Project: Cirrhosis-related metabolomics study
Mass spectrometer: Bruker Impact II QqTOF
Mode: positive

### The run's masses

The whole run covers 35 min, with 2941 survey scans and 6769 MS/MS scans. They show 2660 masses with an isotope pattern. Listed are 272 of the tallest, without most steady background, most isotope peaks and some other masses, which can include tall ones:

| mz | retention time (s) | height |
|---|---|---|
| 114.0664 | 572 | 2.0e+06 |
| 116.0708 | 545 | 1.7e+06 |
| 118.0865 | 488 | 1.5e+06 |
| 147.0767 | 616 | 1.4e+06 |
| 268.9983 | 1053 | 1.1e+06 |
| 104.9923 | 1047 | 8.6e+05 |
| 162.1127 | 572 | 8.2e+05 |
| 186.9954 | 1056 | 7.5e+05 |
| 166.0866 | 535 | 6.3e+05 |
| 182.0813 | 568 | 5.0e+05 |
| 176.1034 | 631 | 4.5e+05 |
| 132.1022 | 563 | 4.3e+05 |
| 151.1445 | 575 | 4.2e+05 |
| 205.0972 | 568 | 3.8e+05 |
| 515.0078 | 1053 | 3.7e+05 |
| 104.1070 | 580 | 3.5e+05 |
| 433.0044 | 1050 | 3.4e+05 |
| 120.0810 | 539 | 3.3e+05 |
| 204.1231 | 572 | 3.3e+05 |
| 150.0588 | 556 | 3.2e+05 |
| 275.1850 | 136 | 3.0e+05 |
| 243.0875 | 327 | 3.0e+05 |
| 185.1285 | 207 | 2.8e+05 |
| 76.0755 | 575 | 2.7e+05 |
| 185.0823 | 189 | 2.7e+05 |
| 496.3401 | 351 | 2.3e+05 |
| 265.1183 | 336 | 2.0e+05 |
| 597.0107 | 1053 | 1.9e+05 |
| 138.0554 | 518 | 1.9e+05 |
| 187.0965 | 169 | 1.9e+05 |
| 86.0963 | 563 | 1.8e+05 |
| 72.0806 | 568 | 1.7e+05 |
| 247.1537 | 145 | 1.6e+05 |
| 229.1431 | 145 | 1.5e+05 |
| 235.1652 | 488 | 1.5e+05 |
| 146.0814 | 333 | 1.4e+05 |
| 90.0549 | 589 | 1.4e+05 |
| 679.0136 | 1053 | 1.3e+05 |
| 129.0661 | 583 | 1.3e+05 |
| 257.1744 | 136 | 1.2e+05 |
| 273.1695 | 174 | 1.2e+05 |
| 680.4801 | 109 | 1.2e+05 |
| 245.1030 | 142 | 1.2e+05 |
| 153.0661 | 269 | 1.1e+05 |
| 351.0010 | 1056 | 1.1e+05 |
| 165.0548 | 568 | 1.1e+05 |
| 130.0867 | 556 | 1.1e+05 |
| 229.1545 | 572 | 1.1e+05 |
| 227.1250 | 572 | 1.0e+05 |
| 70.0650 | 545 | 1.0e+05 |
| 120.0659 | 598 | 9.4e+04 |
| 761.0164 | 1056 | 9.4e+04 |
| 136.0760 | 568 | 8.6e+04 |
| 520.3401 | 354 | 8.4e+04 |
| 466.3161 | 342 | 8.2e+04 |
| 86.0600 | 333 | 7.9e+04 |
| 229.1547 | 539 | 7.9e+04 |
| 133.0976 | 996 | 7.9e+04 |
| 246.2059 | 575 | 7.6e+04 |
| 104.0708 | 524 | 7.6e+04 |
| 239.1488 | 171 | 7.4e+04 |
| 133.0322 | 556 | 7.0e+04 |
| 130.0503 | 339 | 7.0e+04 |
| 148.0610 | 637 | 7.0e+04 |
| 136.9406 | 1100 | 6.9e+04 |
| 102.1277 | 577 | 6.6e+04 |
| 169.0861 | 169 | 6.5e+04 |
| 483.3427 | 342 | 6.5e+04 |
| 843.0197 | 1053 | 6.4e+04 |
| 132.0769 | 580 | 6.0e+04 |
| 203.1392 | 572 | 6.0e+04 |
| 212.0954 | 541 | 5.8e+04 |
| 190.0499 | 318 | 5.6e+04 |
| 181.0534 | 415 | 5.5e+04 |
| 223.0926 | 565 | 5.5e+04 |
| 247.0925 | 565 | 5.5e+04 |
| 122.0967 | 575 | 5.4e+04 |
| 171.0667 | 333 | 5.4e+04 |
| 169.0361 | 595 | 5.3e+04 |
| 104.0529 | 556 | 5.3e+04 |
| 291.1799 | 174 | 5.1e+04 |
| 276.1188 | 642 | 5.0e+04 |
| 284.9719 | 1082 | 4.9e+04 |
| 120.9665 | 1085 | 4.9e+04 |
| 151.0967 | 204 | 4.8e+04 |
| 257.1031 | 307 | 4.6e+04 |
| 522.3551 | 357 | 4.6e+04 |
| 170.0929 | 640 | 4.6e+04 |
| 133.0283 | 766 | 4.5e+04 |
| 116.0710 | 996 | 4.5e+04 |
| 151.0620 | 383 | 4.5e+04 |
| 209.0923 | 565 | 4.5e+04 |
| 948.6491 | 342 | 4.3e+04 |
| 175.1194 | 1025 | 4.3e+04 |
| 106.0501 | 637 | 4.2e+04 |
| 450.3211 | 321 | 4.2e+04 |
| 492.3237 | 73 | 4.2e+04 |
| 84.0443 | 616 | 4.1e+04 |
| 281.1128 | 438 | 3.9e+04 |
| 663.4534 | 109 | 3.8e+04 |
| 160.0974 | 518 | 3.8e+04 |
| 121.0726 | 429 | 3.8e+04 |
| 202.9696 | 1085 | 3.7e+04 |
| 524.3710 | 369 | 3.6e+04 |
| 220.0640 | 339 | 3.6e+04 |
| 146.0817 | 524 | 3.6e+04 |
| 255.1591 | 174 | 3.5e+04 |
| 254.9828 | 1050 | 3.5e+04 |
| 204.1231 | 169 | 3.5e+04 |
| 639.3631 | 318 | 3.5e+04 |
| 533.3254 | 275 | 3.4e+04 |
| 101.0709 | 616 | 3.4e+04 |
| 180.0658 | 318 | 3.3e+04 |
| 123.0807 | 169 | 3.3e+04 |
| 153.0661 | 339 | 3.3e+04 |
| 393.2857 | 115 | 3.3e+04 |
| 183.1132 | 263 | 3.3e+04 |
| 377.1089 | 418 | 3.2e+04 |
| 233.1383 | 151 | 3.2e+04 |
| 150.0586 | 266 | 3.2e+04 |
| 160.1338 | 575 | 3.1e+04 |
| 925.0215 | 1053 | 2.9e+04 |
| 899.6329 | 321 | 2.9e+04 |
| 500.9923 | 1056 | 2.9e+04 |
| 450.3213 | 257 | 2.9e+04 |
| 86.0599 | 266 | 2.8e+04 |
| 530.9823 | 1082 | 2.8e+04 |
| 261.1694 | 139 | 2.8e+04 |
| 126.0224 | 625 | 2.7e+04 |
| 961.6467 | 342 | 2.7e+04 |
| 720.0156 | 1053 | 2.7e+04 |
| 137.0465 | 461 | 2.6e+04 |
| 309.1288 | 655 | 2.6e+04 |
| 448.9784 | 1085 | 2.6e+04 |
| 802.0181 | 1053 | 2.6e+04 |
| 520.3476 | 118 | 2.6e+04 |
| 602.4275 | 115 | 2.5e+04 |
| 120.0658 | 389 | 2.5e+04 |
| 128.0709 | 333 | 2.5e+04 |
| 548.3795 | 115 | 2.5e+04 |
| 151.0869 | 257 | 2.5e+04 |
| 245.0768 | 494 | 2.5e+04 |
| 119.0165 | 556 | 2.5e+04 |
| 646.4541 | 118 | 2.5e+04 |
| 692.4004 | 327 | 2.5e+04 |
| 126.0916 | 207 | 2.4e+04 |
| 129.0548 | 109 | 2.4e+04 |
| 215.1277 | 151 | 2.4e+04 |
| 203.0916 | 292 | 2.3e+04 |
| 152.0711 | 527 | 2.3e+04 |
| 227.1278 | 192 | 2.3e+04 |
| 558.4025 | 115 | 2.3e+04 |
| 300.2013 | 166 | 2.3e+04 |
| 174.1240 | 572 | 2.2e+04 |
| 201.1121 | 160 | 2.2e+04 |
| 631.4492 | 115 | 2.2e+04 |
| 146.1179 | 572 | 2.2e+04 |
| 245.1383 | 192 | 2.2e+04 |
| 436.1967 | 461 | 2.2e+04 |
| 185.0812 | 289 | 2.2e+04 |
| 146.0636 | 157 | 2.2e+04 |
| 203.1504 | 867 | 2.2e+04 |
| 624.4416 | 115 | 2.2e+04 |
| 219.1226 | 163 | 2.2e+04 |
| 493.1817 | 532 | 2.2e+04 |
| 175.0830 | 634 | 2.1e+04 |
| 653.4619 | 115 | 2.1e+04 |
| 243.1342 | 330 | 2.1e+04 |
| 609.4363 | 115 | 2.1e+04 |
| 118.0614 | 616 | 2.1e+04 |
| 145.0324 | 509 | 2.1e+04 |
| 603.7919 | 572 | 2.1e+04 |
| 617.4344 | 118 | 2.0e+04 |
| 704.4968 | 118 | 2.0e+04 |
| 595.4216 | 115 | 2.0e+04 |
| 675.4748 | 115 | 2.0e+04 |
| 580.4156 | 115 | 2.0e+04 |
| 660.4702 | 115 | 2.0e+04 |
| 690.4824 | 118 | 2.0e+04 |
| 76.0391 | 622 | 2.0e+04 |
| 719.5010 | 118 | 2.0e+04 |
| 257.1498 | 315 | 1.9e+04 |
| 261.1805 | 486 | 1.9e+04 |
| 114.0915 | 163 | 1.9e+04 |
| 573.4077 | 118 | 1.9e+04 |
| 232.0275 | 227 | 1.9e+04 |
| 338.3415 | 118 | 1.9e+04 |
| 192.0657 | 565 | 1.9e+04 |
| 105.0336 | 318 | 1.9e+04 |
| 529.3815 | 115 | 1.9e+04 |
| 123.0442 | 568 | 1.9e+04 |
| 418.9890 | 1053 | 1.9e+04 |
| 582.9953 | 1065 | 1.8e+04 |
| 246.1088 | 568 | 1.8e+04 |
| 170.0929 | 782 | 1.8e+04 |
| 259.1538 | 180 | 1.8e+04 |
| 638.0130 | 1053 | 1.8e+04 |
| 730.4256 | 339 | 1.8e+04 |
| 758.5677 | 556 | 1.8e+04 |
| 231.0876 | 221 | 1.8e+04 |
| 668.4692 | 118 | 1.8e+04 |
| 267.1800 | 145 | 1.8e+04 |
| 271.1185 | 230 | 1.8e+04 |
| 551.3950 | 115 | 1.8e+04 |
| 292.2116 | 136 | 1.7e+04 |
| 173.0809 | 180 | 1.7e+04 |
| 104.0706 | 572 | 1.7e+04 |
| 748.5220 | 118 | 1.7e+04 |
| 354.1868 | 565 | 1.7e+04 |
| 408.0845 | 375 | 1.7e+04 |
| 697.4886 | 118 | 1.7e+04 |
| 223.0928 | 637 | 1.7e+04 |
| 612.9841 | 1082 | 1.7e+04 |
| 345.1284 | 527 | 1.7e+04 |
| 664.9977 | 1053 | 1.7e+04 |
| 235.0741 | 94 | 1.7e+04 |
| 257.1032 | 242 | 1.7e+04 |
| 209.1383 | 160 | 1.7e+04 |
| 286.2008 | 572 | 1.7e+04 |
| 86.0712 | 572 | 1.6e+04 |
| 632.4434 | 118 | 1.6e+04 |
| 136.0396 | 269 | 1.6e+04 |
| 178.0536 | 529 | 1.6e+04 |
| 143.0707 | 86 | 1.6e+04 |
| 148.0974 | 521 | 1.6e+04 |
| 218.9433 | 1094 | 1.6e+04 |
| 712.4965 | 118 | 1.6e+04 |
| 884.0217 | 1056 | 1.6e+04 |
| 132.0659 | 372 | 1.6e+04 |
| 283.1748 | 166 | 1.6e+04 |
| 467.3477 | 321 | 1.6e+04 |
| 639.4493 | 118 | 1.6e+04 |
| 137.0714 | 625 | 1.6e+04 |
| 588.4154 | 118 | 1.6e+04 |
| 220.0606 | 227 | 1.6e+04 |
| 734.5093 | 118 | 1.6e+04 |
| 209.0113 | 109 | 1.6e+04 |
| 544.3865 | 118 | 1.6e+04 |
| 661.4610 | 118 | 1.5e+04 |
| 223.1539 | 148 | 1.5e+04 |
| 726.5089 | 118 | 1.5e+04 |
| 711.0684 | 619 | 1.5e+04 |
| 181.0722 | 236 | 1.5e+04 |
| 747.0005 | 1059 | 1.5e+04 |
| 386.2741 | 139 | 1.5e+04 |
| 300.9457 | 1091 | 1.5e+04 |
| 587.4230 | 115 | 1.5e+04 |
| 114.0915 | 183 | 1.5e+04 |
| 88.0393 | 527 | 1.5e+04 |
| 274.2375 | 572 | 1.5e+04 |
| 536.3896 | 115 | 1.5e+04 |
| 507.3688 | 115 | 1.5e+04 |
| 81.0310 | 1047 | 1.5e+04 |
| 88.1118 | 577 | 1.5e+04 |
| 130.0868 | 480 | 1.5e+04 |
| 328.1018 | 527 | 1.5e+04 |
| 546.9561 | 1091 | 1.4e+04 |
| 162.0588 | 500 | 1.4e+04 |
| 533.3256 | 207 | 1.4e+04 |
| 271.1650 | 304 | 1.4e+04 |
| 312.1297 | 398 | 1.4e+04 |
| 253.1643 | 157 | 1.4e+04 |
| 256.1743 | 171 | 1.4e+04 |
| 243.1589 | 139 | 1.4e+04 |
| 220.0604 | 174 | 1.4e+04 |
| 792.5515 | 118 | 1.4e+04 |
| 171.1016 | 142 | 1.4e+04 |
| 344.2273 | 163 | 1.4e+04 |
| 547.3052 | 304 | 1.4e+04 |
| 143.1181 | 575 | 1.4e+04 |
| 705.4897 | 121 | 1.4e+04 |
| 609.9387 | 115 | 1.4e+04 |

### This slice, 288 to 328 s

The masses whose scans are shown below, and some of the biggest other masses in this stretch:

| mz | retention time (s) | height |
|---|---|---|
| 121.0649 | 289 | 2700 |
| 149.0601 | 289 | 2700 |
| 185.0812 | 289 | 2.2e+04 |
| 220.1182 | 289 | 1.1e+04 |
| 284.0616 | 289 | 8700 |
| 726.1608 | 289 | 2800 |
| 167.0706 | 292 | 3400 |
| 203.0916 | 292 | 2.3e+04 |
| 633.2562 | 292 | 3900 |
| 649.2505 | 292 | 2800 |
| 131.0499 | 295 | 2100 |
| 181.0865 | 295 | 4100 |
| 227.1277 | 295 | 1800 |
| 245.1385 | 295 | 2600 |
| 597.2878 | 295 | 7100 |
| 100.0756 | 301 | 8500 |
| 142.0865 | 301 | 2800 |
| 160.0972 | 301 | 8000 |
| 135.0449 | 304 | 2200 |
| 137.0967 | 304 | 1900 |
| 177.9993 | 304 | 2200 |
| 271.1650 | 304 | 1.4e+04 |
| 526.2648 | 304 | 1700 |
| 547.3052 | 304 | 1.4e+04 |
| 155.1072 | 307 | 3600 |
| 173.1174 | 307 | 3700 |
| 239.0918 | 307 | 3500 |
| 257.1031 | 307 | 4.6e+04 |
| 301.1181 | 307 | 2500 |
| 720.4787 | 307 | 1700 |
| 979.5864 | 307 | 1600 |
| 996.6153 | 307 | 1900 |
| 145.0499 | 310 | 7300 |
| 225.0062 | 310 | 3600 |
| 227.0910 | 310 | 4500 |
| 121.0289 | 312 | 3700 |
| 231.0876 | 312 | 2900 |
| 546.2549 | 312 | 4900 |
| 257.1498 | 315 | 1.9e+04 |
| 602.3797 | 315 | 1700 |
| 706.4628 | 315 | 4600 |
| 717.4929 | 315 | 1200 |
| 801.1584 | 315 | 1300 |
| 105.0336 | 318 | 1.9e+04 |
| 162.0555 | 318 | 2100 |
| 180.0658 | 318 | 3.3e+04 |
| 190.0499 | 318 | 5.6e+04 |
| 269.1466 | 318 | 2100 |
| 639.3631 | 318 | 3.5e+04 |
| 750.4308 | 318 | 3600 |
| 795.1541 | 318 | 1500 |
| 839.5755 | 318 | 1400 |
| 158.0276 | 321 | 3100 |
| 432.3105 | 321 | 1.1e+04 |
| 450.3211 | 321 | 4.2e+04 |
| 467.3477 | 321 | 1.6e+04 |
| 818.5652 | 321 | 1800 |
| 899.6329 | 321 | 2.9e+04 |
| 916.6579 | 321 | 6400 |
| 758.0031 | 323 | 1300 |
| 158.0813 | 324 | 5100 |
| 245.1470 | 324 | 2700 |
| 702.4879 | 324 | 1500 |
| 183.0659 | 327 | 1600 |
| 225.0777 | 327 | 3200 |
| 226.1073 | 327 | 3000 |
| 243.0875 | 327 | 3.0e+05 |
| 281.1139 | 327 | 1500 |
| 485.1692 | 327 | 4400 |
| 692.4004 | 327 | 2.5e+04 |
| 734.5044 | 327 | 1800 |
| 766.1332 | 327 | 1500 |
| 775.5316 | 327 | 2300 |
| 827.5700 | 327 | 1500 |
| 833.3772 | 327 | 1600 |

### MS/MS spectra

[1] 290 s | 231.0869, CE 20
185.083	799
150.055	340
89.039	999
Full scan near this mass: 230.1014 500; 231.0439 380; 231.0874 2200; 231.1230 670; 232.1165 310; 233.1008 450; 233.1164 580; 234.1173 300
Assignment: [M+H]+ of C11H10N4O2; best candidate, uncertain: Hydralazine pyruvate hydrazone, CC(=NNc1nncc2ccccc12)C(=O)O.
Peaks:
- 89.039 C7H5+ loss of C4H6N4O2
- 150.055 C8H8NO2+ loss of C3H3N3
- 185.083 C10H9N4+ loss of CH2O2
Possible structures for C11H10N4O2 [M+H]+ (probability):
- Hydralazine pyruvate hydrazone, CC(=NNc1nncc2ccccc12)C(=O)O, p=0.53
- not listed, p=0.47

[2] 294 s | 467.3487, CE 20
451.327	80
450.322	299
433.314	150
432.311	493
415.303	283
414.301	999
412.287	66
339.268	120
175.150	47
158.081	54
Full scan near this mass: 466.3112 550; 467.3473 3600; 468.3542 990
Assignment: Formula C26H43NO5, ion [M+NH4]+. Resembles Glycoursodeoxycholic acid (CC(CCC(=O)NCC(=O)O)C1CCC2C3C(O)CC4CC(O)CCC4(C)C3CCC12C) but not peak for peak; possibly an isomer. Compound class: Steroids and steroid derivatives.
Peaks:
- 158.081 C7H12NO3+
- 175.150 C13H19+
- 414.301 C26H40NO3+ loss of 2 H2O + NH3
- 432.311 C26H42NO4+ loss of H2O + NH3
- 450.322 C26H44NO5+ loss of NH3

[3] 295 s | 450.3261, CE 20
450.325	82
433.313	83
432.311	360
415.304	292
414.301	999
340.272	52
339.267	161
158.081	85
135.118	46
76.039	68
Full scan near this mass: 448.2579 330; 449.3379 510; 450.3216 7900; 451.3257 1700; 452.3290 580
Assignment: Comes out with scan 2, and together they fit one molecule, C26H43NO5, as [M+NH4]+ there and [M+H]+ here. Glycoursodeoxycholic acid, CC(CCC(=O)NCC(=O)O)C1CCC2C3C(O)CC4CC(O)CCC4(C)C3CCC12C or a close isomer (C26H43NO5, [M+H]+). Class: Steroids and steroid derivatives.
Peaks:
- 76.039 C2H6NO2+
- 135.118 C10H15+
- 158.081 C7H12NO3+
- 339.267 C24H35O+
- 414.301 C26H40NO3+ loss of 2 H2O
- 432.311 C26H42NO4+ loss of H2O
- 450.325 C26H44NO5+ precursor

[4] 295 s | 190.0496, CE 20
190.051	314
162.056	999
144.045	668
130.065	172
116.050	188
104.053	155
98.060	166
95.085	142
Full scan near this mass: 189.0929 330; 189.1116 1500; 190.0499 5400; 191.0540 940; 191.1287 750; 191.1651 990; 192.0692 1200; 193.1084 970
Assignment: The ion is C10H8NO3+. Class: Quinolines and derivatives.
Peaks:
- 116.050 C8H6N+ loss of C2H2O3
- 144.045 C9H6NO+ loss of CH2O2
- 162.056 C9H8NO2+ loss of CO
- 190.051 C10H8NO3+ precursor

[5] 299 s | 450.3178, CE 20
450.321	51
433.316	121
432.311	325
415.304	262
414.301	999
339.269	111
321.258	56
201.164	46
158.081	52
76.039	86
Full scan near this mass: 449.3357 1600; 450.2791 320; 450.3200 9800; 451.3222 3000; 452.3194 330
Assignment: Appears at about the same time as scan 2, and the two masses fit one molecule, C26H43NO5, as [M+NH4]+ there and [M+H]+ here. Level 2: Glycoursodeoxycholic acid | C26H43NO5 | [M+H]+ | CC(CCC(=O)NCC(=O)O)C1CCC2C3C(O)CC4CC(O)CCC4(C)C3CCC12C The spectrum does not separate it from Glycohyodeoxycholic acid (CC(CCC(=O)NCC(=O)O)C1CCC2C3CC(O)C4CC(O)CCC4(C)C3CCC12C). Belongs to Lipids and lipid-like molecules / Steroids and steroid derivatives.
Peaks:
- 76.039 C2H6NO2+
- 158.081 C7H12NO3+
- 201.164 C15H21+
- 321.258 C24H33+
- 339.269 C24H35O+
- 414.301 C26H40NO3+ loss of 2 H2O
- 432.311 C26H42NO4+ loss of H2O
- 450.321 C26H44NO5+ precursor

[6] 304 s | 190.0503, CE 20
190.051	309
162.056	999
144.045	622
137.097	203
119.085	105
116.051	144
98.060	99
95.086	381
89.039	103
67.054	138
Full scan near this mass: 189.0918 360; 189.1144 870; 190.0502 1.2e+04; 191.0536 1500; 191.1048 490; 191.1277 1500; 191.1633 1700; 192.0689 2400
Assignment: Likely Kynurenic acid, O=C(O)c1cc(=O)c2ccccc2[nH]1 (C10H7NO3, [M+H]+).
Peaks:
- 89.039 C7H5+ loss of C3H3NO3
- 116.051 C8H6N+ loss of C2H2O3
- 144.045 C9H6NO+ loss of CH2O2
- 162.056 C9H8NO2+ loss of CO
- 190.051 C10H8NO3+ precursor
Possible structures for C10H7NO3 [M+H]+ (probability):
- Kynurenic acid, O=C(O)c1cc(=O)c2ccccc2[nH]1, p=0.72
- 8-hydroxy-2-quinolinecarboxylic acid, O=C(O)c1ccc2cccc(O)c2n1, p=0.05
- not listed, p=0.23

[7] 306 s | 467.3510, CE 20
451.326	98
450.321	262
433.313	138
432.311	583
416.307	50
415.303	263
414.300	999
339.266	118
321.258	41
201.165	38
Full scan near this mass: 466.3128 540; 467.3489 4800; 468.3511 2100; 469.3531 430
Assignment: Appears at about the same time as scan 3, and together they fit one molecule, C26H43NO5, as [M+H]+ there and [M+NH4]+ here. Tentative: Glycoursodeoxycholic acid (C26H43NO5, [M+NH4]+), CC(CCC(=O)NCC(=O)O)C1CCC2C3C(O)CC4CC(O)CCC4(C)C3CCC12C, or a close isomer.
Peaks:
- 201.165 C15H21+
- 414.300 C26H40NO3+ loss of 2 H2O + NH3
- 432.311 C26H42NO4+ loss of H2O + NH3
- 450.321 C26H44NO5+ loss of NH3

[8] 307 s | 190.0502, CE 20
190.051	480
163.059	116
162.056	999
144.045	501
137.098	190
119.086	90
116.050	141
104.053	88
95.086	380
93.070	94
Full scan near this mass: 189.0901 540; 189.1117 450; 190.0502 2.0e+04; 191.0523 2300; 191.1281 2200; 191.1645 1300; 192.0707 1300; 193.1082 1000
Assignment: Ion C10H8NO3+, likely [M+H]+ of C10H7NO3; structure open.
Peaks:
- 116.050 C8H6N+ loss of C2H2O3
- 144.045 C9H6NO+ loss of CH2O2
- 162.056 C9H8NO2+ loss of CO
- 190.051 C10H8NO3+ precursor
Possible structures for C10H7NO3 [M+H]+ (probability):
- Kynurenic acid, O=C(O)c1cc(=O)c2ccccc2[nH]1, p=0.28
- 8-hydroxy-2-quinolinecarboxylic acid, O=C(O)c1ccc2cccc(O)c2n1, p=0.12
- 8-oxo-7H-quinoline-2-carboxylic acid, O=C(O)c1ccc2c(n1)C(=O)CC=C2, p=0.03
- not listed, p=0.57

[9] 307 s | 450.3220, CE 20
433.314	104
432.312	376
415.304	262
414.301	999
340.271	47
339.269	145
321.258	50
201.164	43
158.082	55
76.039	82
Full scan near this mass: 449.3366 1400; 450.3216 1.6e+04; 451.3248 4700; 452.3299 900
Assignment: This mass peaks at the same time as that of scan 2, and the two masses fit one molecule, C26H43NO5, as [M+NH4]+ there and [M+H]+ here. Neutral formula C26H43NO5 ([M+H]+); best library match Glycoursodeoxycholic acid, SMILES C12CCC(C(C)CCC(=O)NCC(=O)O)C1(C)CCC1C2C(O)CC2CC(O)CCC21C. Could also be Glycohyodeoxycholic acid (CC(CCC(=O)NCC(=O)O)C1CCC2C3CC(O)C4CC(O)CCC4(C)C3CCC12C). (Lipids and lipid-like molecules > Steroids and steroid derivatives).
Peaks:
- 76.039 C2H6NO2+
- 158.082 C7H12NO3+
- 201.164 C15H21+
- 321.258 C24H33+
- 339.269 C24H35O+
- 414.301 C26H40NO3+ loss of 2 H2O
- 432.312 C26H42NO4+ loss of H2O

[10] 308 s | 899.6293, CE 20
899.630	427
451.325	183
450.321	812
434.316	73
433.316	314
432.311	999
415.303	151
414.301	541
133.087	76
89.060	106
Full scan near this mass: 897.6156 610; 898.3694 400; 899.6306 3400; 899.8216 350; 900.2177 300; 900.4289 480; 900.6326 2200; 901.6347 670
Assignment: This mass peaks at the same time as that of scan 3, and together they fit one molecule, C26H43NO5, as [M+H]+ there and [2M+H]+ here. So this ion is probably C52H87N2O10+.
Peaks:
- 414.301 C26H40NO3+
- 432.311 C26H42NO4+
- 899.630 C52H87N2O10+ precursor

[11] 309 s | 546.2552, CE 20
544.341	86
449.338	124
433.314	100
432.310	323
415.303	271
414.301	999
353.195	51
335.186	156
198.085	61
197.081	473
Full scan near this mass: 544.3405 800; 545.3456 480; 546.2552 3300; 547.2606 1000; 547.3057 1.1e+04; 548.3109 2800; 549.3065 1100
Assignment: Best ion formula, uncertain: C25H40NO12+. The call may need more than this one scan. Much of the strong signal is not assigned to this ion.

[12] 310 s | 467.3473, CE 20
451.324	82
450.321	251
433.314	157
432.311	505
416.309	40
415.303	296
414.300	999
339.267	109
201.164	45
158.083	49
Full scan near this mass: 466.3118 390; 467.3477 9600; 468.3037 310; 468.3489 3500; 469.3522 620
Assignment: This mass peaks at the same time as that of scan 3, and the two masses fit one molecule, C26H43NO5, as [M+H]+ there and [M+NH4]+ here. Tentative: Glycoursodeoxycholic acid (C26H43NO5, [M+NH4]+), CC(CCC(=O)NCC(=O)O)C1CCC2C3C(O)CC4CC(O)CCC4(C)C3CCC12C, or a close isomer. Compound class: Steroids and steroid derivatives.
Peaks:
- 158.083 C7H12NO3+
- 201.164 C15H21+
- 414.300 C26H40NO3+ loss of 2 H2O + NH3
- 432.311 C26H42NO4+ loss of H2O + NH3
- 450.321 C26H44NO5+ loss of NH3

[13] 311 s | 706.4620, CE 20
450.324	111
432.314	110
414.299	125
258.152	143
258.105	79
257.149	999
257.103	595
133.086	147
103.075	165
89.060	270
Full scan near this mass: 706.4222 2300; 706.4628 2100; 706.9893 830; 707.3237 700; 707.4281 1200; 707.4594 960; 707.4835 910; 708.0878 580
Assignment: By mass alone: 89.060 C4H9O2+. Formula candidates: C36H69NO10P+, score 0.22. The spectrum may be mixed.

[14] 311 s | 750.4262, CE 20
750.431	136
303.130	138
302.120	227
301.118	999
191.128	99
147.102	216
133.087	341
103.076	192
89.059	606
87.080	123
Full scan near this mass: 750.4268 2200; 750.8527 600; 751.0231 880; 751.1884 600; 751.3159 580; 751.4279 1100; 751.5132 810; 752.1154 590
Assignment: By mass alone: 89.059 C4H9O2+. The spectrum may be mixed.

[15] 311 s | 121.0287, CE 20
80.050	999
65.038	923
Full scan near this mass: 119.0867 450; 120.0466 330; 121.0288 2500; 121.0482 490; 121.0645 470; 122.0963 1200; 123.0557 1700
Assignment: Best ion formula, uncertain: C7H5O2+. Possibly formed in the source. Much of the strong signal is not assigned to this ion.

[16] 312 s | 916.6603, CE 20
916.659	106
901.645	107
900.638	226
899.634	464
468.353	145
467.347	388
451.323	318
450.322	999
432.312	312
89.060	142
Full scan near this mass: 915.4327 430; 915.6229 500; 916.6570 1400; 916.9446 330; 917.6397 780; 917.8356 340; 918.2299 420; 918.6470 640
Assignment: This mass peaks at the same time as that of scan 3, and the two masses fit one molecule, C26H43NO5, as [M+H]+ there and [2M+NH4]+ here. The ion is then C52H90N3O10+.
Peaks:
- 899.634 C52H87N2O10+ loss of NH3
- 916.659 C52H90N3O10+ precursor

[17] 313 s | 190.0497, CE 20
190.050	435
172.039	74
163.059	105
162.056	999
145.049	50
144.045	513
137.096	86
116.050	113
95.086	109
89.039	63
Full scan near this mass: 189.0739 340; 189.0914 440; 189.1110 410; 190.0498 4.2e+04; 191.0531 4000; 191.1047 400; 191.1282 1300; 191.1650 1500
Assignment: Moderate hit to Kynurenic acid, C(=O)(O)c1cc(O)c2ccccc2n1; C10H7NO3 as [M+H]+. The formula is firmer than the structure. Ambiguous: 1-oxo-1,2-dihydroisoquinoline-3-carboxylic acid (O=C(O)c1cc2ccccc2c(=O)[nH]1) fits too.
Peaks:
- 89.039 C7H5+ loss of C3H3NO3
- 116.050 C8H6N+ loss of C2H2O3
- 144.045 C9H6NO+ loss of CH2O2
- 162.056 C9H8NO2+ loss of CO
- 172.039 C10H6NO2+ loss of H2O
- 190.050 C10H8NO3+ precursor

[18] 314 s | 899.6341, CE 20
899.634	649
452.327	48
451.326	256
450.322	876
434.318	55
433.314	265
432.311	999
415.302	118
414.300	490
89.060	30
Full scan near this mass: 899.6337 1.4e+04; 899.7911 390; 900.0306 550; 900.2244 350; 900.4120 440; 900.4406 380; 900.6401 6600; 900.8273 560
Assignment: This mass peaks at the same time as that of scan 3, and together they fit one molecule, C26H43NO5, as [M+H]+ there and [2M+H]+ here. So this ion is probably C52H87N2O10+.
Peaks:
- 414.300 C26H40NO3+
- 432.311 C26H42NO4+
- 899.634 C52H87N2O10+ precursor

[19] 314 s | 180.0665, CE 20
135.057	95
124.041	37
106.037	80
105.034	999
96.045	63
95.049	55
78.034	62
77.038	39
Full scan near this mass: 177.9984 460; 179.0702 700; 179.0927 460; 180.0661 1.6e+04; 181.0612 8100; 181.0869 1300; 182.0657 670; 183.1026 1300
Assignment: The ion is C9H10NO3+.
Peaks:
- 78.034 C5H4N+ loss of C4H6O3
- 95.049 C6H7O+ loss of C3H3NO2
- 96.045 C5H6NO+ loss of C4H4O2
- 105.034 C7H5O+ loss of C2H5NO2

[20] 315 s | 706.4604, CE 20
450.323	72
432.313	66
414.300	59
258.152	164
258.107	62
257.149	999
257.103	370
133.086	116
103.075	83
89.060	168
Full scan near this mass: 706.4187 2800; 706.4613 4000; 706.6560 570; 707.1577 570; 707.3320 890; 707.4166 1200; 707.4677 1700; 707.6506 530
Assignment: By mass alone: 89.060 C4H9O2+. Formula candidates: C36H69NO10P+, score 0.11. The spectrum may be mixed.

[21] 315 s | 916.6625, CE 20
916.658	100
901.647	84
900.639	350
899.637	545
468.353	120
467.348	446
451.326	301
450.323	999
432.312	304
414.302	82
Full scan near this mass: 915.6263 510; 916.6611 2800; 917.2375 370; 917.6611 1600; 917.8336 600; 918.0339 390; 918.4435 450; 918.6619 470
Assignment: This mass peaks at the same time as that of scan 3, and together they fit one molecule, C26H43NO5, as [M+H]+ there and [2M+NH4]+ here. That would make the ion C52H90N3O10+.
Peaks:
- 414.302 C26H40NO3+
- 899.637 C52H87N2O10+ loss of NH3
- 900.639 C51H86N3O10+ loss of CH4
- 916.658 C52H90N3O10+ precursor

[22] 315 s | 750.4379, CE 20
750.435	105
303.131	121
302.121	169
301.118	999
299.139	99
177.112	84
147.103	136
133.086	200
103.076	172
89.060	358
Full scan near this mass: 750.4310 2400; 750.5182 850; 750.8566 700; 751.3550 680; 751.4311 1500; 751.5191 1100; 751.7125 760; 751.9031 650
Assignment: By mass alone: 89.060 C4H9O2+. The spectrum may be mixed.

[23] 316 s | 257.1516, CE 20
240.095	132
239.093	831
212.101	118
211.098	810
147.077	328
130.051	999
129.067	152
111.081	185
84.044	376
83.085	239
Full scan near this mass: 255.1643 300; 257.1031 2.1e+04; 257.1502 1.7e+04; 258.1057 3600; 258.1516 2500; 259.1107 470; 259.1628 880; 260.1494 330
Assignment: Ion C12H21N2O4+, likely [M+H]+ of C12H20N2O4; structure open. The spectrum may be mixed.
Peaks:
- 83.085 C6H11+ loss of C6H10N2O4
- 84.044 C4H6NO+ loss of C8H15NO3
- 111.081 C7H11O+ loss of C5H10N2O3
- 129.067 C5H9N2O2+ loss of C7H12O2
- 130.051 C5H8NO3+ loss of C7H13NO
- 147.077 C5H11N2O3+ loss of C7H10O
- 211.098 C11H15O4+ loss of CH6N2
Possible structures for C12H20N2O4 [M+H]+ (probability):
- N(2)-[(2E)-3-methylhex-2-enoyl]-glutamine, CCCC(C)=CC(=O)NC(CCC(N)=O)C(=O)O, p=0.07
- 5-amino-2-(hept-3-enoylamino)-5-oxopentanoic acid, CCCC=CCC(=O)NC(CCC(N)=O)C(=O)O (in silico), p=0.03
- not listed, p=0.90

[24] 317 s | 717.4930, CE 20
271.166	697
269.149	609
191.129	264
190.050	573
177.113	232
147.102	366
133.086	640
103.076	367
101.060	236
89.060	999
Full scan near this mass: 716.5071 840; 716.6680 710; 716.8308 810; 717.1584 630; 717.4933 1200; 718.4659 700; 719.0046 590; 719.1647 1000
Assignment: By mass alone: 89.060 C4H9O2+. The spectrum may be mixed.

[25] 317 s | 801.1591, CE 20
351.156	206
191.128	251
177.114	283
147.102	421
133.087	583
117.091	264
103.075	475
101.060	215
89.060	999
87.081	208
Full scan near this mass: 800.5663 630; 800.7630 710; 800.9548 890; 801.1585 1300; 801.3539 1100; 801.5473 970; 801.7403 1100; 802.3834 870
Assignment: By mass alone: 89.060 C4H9O2+. The spectrum may be mixed.

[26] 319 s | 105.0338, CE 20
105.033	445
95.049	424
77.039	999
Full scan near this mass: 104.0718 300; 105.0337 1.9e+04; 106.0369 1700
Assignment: Comes out with scan 19, whose fragments include this mass, so it may be a piece broken off in the ion source. Going by this scan only: The ion is C7H5O+. Possibly formed in the source.
Peaks:
- 77.039 C6H5+ loss of CO
- 105.033 C7H5O+ precursor

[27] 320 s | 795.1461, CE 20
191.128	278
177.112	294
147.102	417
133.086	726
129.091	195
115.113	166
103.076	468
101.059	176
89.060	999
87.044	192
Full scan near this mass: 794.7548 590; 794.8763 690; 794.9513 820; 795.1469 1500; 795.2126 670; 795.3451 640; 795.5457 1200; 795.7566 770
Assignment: By mass alone: 89.060 C4H9O2+, 87.044 C4H7O2+. The spectrum may be mixed.

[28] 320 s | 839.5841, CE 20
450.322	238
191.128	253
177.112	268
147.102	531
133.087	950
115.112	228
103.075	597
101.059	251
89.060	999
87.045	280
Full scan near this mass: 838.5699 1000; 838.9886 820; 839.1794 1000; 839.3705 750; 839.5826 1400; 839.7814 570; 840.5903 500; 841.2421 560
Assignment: By mass alone: 89.060 C4H9O2+, 87.045 C4H7O2+. The spectrum may be mixed.

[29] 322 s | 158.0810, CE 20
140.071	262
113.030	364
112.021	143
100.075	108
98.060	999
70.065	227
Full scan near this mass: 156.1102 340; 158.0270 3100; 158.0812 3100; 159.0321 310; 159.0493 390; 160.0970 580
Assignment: Ion C7H12NO3+, likely [M+H]+ of C7H11NO3; structure open.
Peaks:
- 70.065 C4H8N+ loss of C3H4O3
- 98.060 C5H8NO+ loss of C2H4O2
- 100.075 C5H10NO+ loss of C2H2O2
- 140.071 C7H10NO2+ loss of H2O

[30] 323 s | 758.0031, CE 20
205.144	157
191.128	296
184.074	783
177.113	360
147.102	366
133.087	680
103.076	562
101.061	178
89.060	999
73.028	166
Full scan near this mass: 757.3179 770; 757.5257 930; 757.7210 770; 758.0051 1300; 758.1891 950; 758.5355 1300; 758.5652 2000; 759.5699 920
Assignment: By mass alone: 89.060 C4H9O2+, 73.028 C3H5O2+. The spectrum may be mixed.

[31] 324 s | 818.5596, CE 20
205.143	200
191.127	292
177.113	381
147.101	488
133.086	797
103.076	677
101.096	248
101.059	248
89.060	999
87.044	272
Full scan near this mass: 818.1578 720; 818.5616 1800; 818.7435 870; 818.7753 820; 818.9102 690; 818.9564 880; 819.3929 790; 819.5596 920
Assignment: By mass alone: 89.060 C4H9O2+, 87.044 C4H7O2+. The spectrum may be mixed.

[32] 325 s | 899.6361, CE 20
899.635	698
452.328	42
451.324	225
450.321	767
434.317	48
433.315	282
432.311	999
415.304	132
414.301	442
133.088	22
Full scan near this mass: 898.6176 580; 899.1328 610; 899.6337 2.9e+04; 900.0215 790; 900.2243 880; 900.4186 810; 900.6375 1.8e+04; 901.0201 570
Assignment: This mass peaks at the same time as that of scan 3, and together they fit one molecule, C26H43NO5, as [M+H]+ there and [2M+H]+ here. That would make the ion C52H87N2O10+.
Peaks:
- 414.301 C26H40NO3+
- 432.311 C26H42NO4+
- 899.635 C52H87N2O10+ precursor

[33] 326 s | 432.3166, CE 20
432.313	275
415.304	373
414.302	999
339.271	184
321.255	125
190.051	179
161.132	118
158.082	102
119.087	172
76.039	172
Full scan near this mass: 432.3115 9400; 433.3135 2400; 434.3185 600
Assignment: This mass peaks at the same time as that of scan 3, and the two masses fit one molecule, C26H43NO5, as [M+H]+ there and [M+H-H2O]+ here. [M+H-H2O]+ of C26H43NO5; a weak lead is Glycoursodeoxycholic acid, CC(CCC(=O)NCC(=O)O)C1CCC2C3C(O)CC4CC(O)CCC4(C)C3CCC12C or something close to it. Another ion of the same compound would help confirm this.
Peaks:
- 76.039 C2H6NO2+
- 119.087 C9H11+
- 158.082 C7H12NO3+
- 161.132 C12H17+
- 190.051 C10H8NO3+
- 321.255 C24H33+
- 339.271 C24H35O+ loss of C2H7NO3
- 414.302 C26H40NO3+ loss of H2O
- 432.313 C26H42NO4+ precursor

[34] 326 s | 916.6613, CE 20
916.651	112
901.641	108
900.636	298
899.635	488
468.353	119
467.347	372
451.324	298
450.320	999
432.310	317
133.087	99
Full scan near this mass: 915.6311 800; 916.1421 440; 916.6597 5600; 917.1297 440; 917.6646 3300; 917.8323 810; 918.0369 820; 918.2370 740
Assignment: This mass peaks at the same time as that of scan 3, and together they fit one molecule, C26H43NO5, as [M+H]+ there and [2M+NH4]+ here. That would make the ion C52H90N3O10+.
Peaks:
- 899.635 C52H87N2O10+ loss of NH3
- 900.636 C51H86N3O10+ loss of CH4

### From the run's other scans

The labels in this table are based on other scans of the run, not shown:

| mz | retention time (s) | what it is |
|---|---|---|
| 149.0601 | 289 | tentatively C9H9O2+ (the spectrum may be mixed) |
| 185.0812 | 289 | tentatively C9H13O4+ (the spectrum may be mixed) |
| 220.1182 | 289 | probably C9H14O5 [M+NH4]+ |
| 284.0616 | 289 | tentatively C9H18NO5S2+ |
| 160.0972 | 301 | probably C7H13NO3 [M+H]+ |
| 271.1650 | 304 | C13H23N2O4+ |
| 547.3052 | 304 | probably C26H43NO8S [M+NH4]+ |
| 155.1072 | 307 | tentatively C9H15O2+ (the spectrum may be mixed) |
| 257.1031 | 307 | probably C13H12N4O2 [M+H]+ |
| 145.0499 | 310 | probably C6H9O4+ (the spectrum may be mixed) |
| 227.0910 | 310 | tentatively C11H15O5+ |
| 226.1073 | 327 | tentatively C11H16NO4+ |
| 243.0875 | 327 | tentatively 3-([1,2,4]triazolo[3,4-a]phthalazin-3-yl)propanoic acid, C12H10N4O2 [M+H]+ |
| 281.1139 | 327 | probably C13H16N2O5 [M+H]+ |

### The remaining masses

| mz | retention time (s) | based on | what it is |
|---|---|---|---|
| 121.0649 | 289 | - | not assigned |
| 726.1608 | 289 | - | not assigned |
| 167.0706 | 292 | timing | probably [M+H-2H2O]+ of the molecule that gives 220.1182 (C9H14O5) |
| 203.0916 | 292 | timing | probably [M+H]+ of the molecule that gives 220.1182 (C9H14O5) |
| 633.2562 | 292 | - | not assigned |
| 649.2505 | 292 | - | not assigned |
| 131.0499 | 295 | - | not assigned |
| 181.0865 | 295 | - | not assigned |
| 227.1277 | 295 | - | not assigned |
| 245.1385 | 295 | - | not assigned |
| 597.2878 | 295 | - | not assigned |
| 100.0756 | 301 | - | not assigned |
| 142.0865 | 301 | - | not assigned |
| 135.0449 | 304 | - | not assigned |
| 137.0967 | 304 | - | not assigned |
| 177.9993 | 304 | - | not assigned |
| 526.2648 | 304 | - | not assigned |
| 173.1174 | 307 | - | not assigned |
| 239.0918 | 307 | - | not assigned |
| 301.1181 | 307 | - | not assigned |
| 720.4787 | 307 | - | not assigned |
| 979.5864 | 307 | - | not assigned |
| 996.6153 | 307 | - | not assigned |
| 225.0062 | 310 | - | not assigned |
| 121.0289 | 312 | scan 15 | tentatively C7H5O2+ (the spectrum may be mixed) |
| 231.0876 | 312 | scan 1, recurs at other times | tentatively Hydralazine pyruvate hydrazone, C11H10N4O2 [M+H]+ (perhaps background, or a peak's tail) |
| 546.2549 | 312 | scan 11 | tentatively C25H40NO12+ (the spectrum may be mixed) |
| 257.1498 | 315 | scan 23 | probably C12H20N2O4 [M+H]+ (the spectrum may be mixed) |
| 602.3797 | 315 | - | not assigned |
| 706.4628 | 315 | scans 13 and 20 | not assigned |
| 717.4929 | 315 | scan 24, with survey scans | probably an isotope peak of 716.4960 |
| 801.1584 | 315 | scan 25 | not assigned |
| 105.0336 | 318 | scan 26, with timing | C7H5O+, probably an in-source fragment of the molecule that gives 180.0658 (C9H10NO3+) |
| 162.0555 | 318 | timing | probably an in-source fragment of the molecule that gives 190.0499 (likely Kynurenic acid) |
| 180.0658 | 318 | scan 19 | C9H10NO3+ |
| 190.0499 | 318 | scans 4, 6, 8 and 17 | likely Kynurenic acid, C10H7NO3 [M+H]+ |
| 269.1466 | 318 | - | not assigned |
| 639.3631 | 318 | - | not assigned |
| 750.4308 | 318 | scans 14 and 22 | not assigned |
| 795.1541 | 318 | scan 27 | not assigned |
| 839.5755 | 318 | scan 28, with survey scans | probably an isotope peak of 839.2417 |
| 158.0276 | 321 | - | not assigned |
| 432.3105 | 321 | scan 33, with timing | probably [M+H-H2O]+ of the molecule that gives 450.3211 (Glycoursodeoxycholic acid or an isomer) |
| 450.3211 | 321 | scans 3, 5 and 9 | Glycoursodeoxycholic acid or an isomer, C26H43NO5 [M+H]+ |
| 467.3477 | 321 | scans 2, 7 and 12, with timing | probably [M+NH4]+ of the molecule that gives 450.3211 (Glycoursodeoxycholic acid or an isomer) |
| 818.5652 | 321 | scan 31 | not assigned |
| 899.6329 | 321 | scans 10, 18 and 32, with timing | probably [2M+H]+ of the molecule that gives 450.3211 (Glycoursodeoxycholic acid or an isomer) |
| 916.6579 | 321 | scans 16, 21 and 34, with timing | probably [2M+NH4]+ of the molecule that gives 450.3211 (Glycoursodeoxycholic acid or an isomer) |
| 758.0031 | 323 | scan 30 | not assigned |
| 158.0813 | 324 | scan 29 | probably C7H11NO3 [M+H]+ |
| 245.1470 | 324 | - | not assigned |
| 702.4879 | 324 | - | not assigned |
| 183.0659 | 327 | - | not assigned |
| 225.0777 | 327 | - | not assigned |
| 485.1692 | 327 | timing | probably [2M+H]+ of the molecule that gives 243.0875 (C12H10N4O2) |
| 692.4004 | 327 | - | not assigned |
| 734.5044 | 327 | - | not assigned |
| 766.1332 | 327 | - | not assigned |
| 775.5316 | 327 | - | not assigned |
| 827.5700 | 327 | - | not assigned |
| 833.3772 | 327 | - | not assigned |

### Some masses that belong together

- At 289 s, 3 masses probably come from one molecule, C9H14O5: 220.1182 [M+NH4]+, 203.0916 [M+H]+ and 167.0706 [M+H-2H2O]+.
- At 318 s, 2 masses probably come from one molecule, likely Kynurenic acid (C10H7NO3): 190.0499 [M+H]+ and 162.0555 fragment.
- At 321 s, 5 masses probably come from one molecule, Glycoursodeoxycholic acid or an isomer (C26H43NO5): 450.3211 [M+H]+, 467.3477 [M+NH4]+, 432.3105 [M+H-H2O]+, 899.6329 [2M+H]+ and 916.6579 [2M+NH4]+.
- At 327 s, 2 masses probably come from one molecule, tentatively 3-([1,2,4]triazolo[3,4-a]phthalazin-3-yl)propanoic acid (C12H10N4O2): 243.0875 [M+H]+ and 485.1692 [2M+H]+.